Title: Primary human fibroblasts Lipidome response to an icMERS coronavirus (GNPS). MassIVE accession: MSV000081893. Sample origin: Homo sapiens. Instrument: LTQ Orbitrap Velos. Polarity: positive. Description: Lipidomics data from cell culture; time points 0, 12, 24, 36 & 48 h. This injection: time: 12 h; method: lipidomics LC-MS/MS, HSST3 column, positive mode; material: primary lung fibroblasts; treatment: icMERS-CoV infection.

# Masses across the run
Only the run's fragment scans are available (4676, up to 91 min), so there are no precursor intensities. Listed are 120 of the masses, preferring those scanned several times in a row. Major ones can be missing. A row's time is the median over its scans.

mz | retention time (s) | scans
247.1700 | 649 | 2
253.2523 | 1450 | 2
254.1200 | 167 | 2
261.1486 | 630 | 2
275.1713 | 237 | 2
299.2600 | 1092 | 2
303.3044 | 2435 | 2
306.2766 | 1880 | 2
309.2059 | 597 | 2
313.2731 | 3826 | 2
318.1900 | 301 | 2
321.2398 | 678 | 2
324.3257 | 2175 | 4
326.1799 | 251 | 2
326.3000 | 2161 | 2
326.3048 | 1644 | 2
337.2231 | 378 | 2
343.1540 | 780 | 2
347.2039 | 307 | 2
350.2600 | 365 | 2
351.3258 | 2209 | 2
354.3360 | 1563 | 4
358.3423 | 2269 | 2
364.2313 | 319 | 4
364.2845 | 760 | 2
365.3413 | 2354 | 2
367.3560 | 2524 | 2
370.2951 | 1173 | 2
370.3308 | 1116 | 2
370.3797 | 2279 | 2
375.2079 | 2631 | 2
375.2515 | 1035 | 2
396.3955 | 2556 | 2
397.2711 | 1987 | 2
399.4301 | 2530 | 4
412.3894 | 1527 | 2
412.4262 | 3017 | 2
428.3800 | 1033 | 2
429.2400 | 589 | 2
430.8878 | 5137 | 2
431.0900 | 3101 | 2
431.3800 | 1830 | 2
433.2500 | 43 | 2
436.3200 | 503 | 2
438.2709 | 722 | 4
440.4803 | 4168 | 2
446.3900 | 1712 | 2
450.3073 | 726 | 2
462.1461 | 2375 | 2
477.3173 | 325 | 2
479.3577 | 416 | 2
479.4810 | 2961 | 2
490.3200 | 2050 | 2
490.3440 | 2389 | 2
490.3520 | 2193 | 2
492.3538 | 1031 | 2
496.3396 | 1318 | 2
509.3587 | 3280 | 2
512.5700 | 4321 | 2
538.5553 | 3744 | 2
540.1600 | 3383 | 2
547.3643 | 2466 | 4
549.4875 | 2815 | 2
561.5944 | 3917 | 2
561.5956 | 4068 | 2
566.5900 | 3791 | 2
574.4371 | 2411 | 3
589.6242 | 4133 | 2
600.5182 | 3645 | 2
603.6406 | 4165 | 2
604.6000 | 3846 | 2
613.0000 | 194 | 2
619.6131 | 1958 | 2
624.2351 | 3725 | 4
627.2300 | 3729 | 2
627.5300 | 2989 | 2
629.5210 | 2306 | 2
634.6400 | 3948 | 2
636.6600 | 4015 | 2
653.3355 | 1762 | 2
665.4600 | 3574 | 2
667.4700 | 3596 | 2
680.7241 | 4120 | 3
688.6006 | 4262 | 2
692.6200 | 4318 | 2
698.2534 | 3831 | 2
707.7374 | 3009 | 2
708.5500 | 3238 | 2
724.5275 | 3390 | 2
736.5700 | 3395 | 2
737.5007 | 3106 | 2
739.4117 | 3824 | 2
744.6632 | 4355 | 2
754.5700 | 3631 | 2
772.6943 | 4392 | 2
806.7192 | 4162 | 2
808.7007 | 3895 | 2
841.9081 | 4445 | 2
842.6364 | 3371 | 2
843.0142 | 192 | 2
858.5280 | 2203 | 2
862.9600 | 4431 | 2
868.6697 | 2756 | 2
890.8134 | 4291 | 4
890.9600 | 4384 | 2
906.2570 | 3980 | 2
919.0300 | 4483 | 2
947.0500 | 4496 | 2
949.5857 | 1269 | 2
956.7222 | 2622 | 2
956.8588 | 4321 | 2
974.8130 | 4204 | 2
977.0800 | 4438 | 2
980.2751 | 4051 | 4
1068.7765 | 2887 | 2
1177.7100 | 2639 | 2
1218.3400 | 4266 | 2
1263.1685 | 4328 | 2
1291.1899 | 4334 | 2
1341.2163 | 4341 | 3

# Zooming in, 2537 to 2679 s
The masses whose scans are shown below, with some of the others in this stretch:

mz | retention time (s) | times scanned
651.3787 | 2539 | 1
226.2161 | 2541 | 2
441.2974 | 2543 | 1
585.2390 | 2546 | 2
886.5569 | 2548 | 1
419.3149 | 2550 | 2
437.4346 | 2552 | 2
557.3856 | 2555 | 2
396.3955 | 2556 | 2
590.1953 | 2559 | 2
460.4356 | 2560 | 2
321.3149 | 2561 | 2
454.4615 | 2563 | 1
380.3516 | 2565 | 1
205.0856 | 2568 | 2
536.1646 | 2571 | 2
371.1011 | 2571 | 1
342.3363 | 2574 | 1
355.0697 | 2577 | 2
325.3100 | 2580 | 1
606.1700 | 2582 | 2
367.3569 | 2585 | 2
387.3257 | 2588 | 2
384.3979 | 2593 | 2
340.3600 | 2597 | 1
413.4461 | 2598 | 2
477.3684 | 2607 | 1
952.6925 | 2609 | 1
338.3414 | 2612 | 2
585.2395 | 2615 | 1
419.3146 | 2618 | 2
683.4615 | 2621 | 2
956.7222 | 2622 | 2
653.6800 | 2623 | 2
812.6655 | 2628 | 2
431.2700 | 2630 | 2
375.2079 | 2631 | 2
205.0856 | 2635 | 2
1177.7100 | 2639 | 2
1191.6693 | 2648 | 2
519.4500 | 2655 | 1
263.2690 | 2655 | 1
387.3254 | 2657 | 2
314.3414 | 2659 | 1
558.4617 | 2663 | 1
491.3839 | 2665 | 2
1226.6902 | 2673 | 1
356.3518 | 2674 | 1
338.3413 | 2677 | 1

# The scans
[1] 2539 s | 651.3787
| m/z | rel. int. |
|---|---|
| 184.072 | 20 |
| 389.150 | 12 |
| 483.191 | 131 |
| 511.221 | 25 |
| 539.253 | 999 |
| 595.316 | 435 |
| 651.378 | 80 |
Losses from the precursor: C4H8 to 595.316. Ranked ion formulas (unconfirmed): C39H56O6P+, score 0.26; C28H59O16+, score 0.11. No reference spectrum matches.

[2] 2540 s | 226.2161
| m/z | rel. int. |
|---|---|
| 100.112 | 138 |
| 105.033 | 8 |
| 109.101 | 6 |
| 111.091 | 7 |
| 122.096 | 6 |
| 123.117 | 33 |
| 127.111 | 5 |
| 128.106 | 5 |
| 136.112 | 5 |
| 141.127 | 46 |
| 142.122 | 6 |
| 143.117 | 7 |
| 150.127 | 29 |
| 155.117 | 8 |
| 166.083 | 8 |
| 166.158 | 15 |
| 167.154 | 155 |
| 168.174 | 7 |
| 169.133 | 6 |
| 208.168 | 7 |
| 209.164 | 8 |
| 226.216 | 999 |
Ion formula probably C14H28NO+. A better scan would help confirm this.
Peak assignments: m/z 100.112 C6H14N+; m/z 109.101 C8H13+; m/z 123.117 C9H15+; m/z 141.127 C9H17O+; m/z 166.158 C11H20N+; m/z 168.174 C11H22N+; m/z 226.216 precursor

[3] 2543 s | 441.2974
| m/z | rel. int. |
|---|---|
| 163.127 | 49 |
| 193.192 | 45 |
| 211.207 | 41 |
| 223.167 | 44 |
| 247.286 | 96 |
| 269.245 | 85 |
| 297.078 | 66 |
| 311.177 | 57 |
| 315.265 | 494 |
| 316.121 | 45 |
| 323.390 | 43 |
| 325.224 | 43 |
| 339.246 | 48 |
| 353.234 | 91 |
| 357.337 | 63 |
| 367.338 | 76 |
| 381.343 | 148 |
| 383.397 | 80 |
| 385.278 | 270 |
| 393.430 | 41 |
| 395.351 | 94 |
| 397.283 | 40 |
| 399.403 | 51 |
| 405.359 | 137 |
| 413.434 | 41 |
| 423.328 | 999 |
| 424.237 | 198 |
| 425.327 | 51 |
Ion formula probably C26H42NaO4+. A better scan would help confirm this.

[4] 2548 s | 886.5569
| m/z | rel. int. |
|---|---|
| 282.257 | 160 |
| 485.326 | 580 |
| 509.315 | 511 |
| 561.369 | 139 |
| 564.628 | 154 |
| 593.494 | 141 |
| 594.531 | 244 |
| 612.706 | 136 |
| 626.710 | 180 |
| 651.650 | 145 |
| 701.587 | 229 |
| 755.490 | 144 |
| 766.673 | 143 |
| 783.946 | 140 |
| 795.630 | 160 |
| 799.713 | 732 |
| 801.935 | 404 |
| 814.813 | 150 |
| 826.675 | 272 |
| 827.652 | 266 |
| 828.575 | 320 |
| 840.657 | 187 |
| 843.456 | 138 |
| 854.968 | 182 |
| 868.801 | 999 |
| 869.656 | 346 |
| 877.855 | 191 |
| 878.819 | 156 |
Ion formula probably C50H81NO10P+. Another ion of the same compound would help confirm this.

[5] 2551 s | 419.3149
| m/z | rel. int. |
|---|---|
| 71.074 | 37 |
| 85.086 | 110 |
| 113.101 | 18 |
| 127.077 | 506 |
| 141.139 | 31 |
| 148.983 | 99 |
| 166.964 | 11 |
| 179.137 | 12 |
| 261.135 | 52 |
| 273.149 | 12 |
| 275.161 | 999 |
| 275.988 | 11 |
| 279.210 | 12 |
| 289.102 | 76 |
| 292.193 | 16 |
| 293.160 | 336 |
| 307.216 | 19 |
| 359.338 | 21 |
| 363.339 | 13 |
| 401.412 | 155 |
Ion formula probably C26H43O4+. Some main peaks are unassigned, so the spectrum may be mixed.

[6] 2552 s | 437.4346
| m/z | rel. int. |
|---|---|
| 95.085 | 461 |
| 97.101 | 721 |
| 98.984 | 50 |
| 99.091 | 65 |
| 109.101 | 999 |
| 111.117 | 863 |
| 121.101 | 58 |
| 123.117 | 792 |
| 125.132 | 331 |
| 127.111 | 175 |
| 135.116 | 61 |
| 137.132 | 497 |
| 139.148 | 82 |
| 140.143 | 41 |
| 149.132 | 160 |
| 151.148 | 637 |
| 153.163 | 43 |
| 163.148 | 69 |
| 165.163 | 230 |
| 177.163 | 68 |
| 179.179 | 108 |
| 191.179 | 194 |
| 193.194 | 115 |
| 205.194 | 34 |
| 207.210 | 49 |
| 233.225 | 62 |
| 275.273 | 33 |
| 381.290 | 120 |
Likely formula C29H56O2 ([M+H]+, ion C29H57O2+).
Peak assignments: m/z 95.085 C7H11+; m/z 97.101 C7H13+; m/z 109.101 C8H13+; m/z 111.117 C8H15+; m/z 121.101 C9H13+; m/z 123.117 C9H15+; m/z 125.132 C9H17+; m/z 127.111 C8H15O+; m/z 135.116 C10H15+; m/z 137.132 C10H17+; m/z 139.148 C10H19+; m/z 149.132 C11H17+; m/z 151.148 C11H19+; m/z 153.163 C11H21+; m/z 163.148 C12H19+; m/z 165.163 C12H21+; m/z 177.163 C13H21+; m/z 179.179 C13H23+; m/z 191.179 C14H23+; m/z 193.194 C14H25+; m/z 207.210 C15H27+; m/z 233.225 C17H29+

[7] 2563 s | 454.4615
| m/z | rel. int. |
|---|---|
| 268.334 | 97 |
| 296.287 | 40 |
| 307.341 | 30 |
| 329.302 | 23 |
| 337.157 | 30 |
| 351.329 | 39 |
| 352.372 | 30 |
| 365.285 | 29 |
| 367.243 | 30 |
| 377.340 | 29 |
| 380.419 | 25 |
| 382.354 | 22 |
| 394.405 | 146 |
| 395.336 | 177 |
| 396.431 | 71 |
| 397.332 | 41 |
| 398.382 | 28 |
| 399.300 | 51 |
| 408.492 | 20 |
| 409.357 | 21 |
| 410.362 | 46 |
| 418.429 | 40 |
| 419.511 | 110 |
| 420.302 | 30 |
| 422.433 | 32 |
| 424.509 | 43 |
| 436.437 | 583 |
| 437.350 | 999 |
Ion formula probably C29H60NO2+. A better scan would help confirm this. Some main peaks are unassigned, so the spectrum may be mixed.

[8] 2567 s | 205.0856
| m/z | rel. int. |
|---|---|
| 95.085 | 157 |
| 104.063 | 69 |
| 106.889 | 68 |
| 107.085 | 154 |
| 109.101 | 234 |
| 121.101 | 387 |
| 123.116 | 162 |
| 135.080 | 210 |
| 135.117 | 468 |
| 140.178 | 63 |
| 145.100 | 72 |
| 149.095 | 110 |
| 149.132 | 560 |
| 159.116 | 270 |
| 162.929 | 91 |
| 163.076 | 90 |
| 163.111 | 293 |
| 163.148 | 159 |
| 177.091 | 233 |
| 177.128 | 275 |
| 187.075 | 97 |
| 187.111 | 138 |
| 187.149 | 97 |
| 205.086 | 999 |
The ion is C12H13O3+. A better scan would help confirm this.

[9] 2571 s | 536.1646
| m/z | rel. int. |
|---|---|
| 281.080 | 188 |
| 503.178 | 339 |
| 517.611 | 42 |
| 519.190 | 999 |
Reads as siloxane background ion. A better scan would help confirm this.

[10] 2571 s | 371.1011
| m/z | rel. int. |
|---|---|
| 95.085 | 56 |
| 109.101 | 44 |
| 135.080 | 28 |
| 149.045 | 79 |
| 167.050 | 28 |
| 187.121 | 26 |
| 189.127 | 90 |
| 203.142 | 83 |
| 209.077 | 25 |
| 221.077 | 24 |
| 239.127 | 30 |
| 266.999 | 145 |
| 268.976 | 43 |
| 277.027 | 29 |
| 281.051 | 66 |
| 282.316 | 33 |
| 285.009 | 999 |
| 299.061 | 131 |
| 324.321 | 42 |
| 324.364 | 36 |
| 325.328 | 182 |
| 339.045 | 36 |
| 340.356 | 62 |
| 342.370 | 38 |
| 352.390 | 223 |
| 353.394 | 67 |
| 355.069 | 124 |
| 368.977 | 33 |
Reads as siloxane background ion. A better scan would help confirm this.

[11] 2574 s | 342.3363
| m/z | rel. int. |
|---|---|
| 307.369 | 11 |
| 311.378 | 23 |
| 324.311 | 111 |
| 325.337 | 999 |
The ion is C21H44NO2+. Some main peaks are unassigned, so the spectrum may be mixed.

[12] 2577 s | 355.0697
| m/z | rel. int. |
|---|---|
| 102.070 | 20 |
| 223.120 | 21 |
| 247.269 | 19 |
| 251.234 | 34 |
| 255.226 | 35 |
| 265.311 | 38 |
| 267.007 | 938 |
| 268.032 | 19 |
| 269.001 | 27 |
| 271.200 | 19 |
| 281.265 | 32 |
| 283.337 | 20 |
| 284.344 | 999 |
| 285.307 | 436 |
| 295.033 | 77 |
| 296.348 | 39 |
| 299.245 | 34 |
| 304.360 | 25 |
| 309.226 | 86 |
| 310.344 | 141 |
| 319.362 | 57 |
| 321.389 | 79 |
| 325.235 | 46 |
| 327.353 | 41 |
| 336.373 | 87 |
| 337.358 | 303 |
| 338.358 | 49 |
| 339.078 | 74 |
Reads as siloxane background ion. A better scan would help confirm this.

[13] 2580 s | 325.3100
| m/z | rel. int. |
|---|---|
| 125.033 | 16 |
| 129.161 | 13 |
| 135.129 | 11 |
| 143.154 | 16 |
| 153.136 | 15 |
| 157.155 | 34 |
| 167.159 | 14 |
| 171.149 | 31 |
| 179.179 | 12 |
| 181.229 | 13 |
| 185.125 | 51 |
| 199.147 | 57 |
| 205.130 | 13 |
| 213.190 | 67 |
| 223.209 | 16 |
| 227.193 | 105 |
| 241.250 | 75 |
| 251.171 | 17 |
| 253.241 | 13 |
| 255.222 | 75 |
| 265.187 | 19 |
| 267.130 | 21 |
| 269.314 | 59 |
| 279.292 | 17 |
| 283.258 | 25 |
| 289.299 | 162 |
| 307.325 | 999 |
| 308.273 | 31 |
The ion is C21H41O2+. A better scan would help confirm this. Some main peaks are unassigned, so the spectrum may be mixed.

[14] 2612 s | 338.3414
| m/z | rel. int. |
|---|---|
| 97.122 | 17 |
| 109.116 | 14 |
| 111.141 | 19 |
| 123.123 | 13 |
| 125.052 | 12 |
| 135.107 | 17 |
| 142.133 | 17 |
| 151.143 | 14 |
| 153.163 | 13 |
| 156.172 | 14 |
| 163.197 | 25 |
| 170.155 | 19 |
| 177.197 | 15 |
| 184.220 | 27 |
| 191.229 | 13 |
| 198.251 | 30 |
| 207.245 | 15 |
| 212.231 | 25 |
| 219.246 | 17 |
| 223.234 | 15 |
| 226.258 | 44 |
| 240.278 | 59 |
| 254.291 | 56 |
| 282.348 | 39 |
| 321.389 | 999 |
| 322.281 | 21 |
The ion is C22H44NO+. A better scan would help confirm this. Some main peaks are unassigned, so the spectrum may be mixed.

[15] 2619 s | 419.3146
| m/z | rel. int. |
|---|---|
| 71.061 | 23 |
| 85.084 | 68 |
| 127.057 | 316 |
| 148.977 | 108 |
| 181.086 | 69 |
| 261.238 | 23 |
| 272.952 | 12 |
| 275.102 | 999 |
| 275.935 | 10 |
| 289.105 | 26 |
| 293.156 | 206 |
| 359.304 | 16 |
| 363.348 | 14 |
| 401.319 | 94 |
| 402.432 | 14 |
The ion is C26H43O4+. A better scan would help confirm this. Some main peaks are unassigned, so the spectrum may be mixed.

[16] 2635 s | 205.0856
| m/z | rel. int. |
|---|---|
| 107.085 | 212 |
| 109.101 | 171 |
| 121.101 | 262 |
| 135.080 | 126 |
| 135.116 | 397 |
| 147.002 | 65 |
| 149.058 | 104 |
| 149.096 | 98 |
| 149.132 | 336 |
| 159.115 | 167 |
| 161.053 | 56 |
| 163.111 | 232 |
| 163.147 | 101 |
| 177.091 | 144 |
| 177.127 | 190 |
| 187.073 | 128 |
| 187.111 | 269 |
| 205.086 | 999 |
The ion is C12H13O3+.

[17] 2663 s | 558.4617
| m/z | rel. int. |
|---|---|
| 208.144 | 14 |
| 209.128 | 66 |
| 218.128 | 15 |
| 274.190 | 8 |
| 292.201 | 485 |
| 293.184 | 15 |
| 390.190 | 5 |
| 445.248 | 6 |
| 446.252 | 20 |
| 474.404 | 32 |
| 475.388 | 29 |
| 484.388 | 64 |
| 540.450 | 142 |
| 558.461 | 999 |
Likely formula C34H59N3O3 ([M+H]+, ion C34H60N3O3+).
Peak assignments: m/z 209.128 C11H17N2O2+; m/z 292.201 C16H26N3O2+; m/z 474.404 C29H52N3O2+; m/z 475.388 C29H51N2O3+; m/z 484.388 C30H50N3O2+; m/z 540.450 C34H58N3O2+; m/z 558.461 precursor

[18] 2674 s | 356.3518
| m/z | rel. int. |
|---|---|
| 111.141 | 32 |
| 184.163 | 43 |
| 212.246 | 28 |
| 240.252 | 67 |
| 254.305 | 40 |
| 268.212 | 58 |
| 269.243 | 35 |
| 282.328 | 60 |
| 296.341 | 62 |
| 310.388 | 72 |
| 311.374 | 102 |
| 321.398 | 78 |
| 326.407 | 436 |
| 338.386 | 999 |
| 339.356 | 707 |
Ion formula probably C22H46NO2+.

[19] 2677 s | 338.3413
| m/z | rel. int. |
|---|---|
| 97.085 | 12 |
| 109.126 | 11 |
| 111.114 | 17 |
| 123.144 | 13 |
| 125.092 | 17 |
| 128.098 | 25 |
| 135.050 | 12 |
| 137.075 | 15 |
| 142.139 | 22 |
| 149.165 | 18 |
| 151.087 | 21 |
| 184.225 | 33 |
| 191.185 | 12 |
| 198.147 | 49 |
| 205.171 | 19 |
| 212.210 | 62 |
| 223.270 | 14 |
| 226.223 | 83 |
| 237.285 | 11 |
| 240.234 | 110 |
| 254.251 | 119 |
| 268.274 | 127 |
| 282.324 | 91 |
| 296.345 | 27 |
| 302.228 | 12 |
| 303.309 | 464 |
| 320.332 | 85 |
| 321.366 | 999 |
Ion formula probably C22H44NO+.

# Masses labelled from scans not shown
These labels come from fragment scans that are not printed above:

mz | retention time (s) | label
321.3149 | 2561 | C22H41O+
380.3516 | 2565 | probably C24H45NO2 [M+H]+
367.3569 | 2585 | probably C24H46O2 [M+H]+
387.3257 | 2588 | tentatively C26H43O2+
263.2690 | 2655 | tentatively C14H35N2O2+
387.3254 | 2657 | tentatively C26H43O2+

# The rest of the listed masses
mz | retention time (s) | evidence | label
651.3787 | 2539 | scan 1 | unknown
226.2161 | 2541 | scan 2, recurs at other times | tentatively C14H28NO+ (perhaps background, or a peak's tail)
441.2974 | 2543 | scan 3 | tentatively C26H42NaO4+
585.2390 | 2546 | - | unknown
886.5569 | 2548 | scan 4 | tentatively C50H81NO10P+
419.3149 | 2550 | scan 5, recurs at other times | tentatively C26H43O4+ (the spectrum may be mixed) (perhaps background, or a peak's tail)
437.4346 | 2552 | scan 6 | probably C29H56O2 [M+H]+
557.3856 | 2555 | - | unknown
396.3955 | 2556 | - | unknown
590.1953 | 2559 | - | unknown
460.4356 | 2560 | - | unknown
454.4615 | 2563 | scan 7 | tentatively C29H60NO2+ (the spectrum may be mixed)
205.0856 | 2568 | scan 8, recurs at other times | probably C12H13O3+ (perhaps background, or a peak's tail)
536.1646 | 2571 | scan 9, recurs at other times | probably a siloxane background ion (perhaps background, or a peak's tail)
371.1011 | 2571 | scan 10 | probably a siloxane background ion
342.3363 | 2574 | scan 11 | probably C21H44NO2+ (the spectrum may be mixed)
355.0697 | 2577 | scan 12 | probably a siloxane background ion
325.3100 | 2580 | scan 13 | probably C21H41O2+ (the spectrum may be mixed)
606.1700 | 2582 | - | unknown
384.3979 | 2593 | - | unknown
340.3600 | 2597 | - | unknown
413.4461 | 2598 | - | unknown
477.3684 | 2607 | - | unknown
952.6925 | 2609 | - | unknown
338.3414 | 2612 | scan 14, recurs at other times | probably C22H44NO+ (the spectrum may be mixed) (perhaps background, or a peak's tail)
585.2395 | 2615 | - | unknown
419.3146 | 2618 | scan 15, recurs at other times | probably C26H43O4+ (the spectrum may be mixed) (perhaps background, or a peak's tail)
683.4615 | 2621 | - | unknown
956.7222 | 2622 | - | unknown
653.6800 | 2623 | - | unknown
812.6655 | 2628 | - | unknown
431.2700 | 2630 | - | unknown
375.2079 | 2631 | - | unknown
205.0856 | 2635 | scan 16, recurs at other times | probably C12H13O3+ (perhaps background, or a peak's tail)
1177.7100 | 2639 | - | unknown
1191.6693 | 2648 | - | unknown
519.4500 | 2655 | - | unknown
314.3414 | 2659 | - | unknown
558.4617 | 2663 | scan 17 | probably C34H59N3O3 [M+H]+
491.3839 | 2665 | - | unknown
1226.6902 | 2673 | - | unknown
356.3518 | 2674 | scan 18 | tentatively C22H46NO2+
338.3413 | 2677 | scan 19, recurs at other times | tentatively C22H44NO+ (perhaps background, or a peak's tail)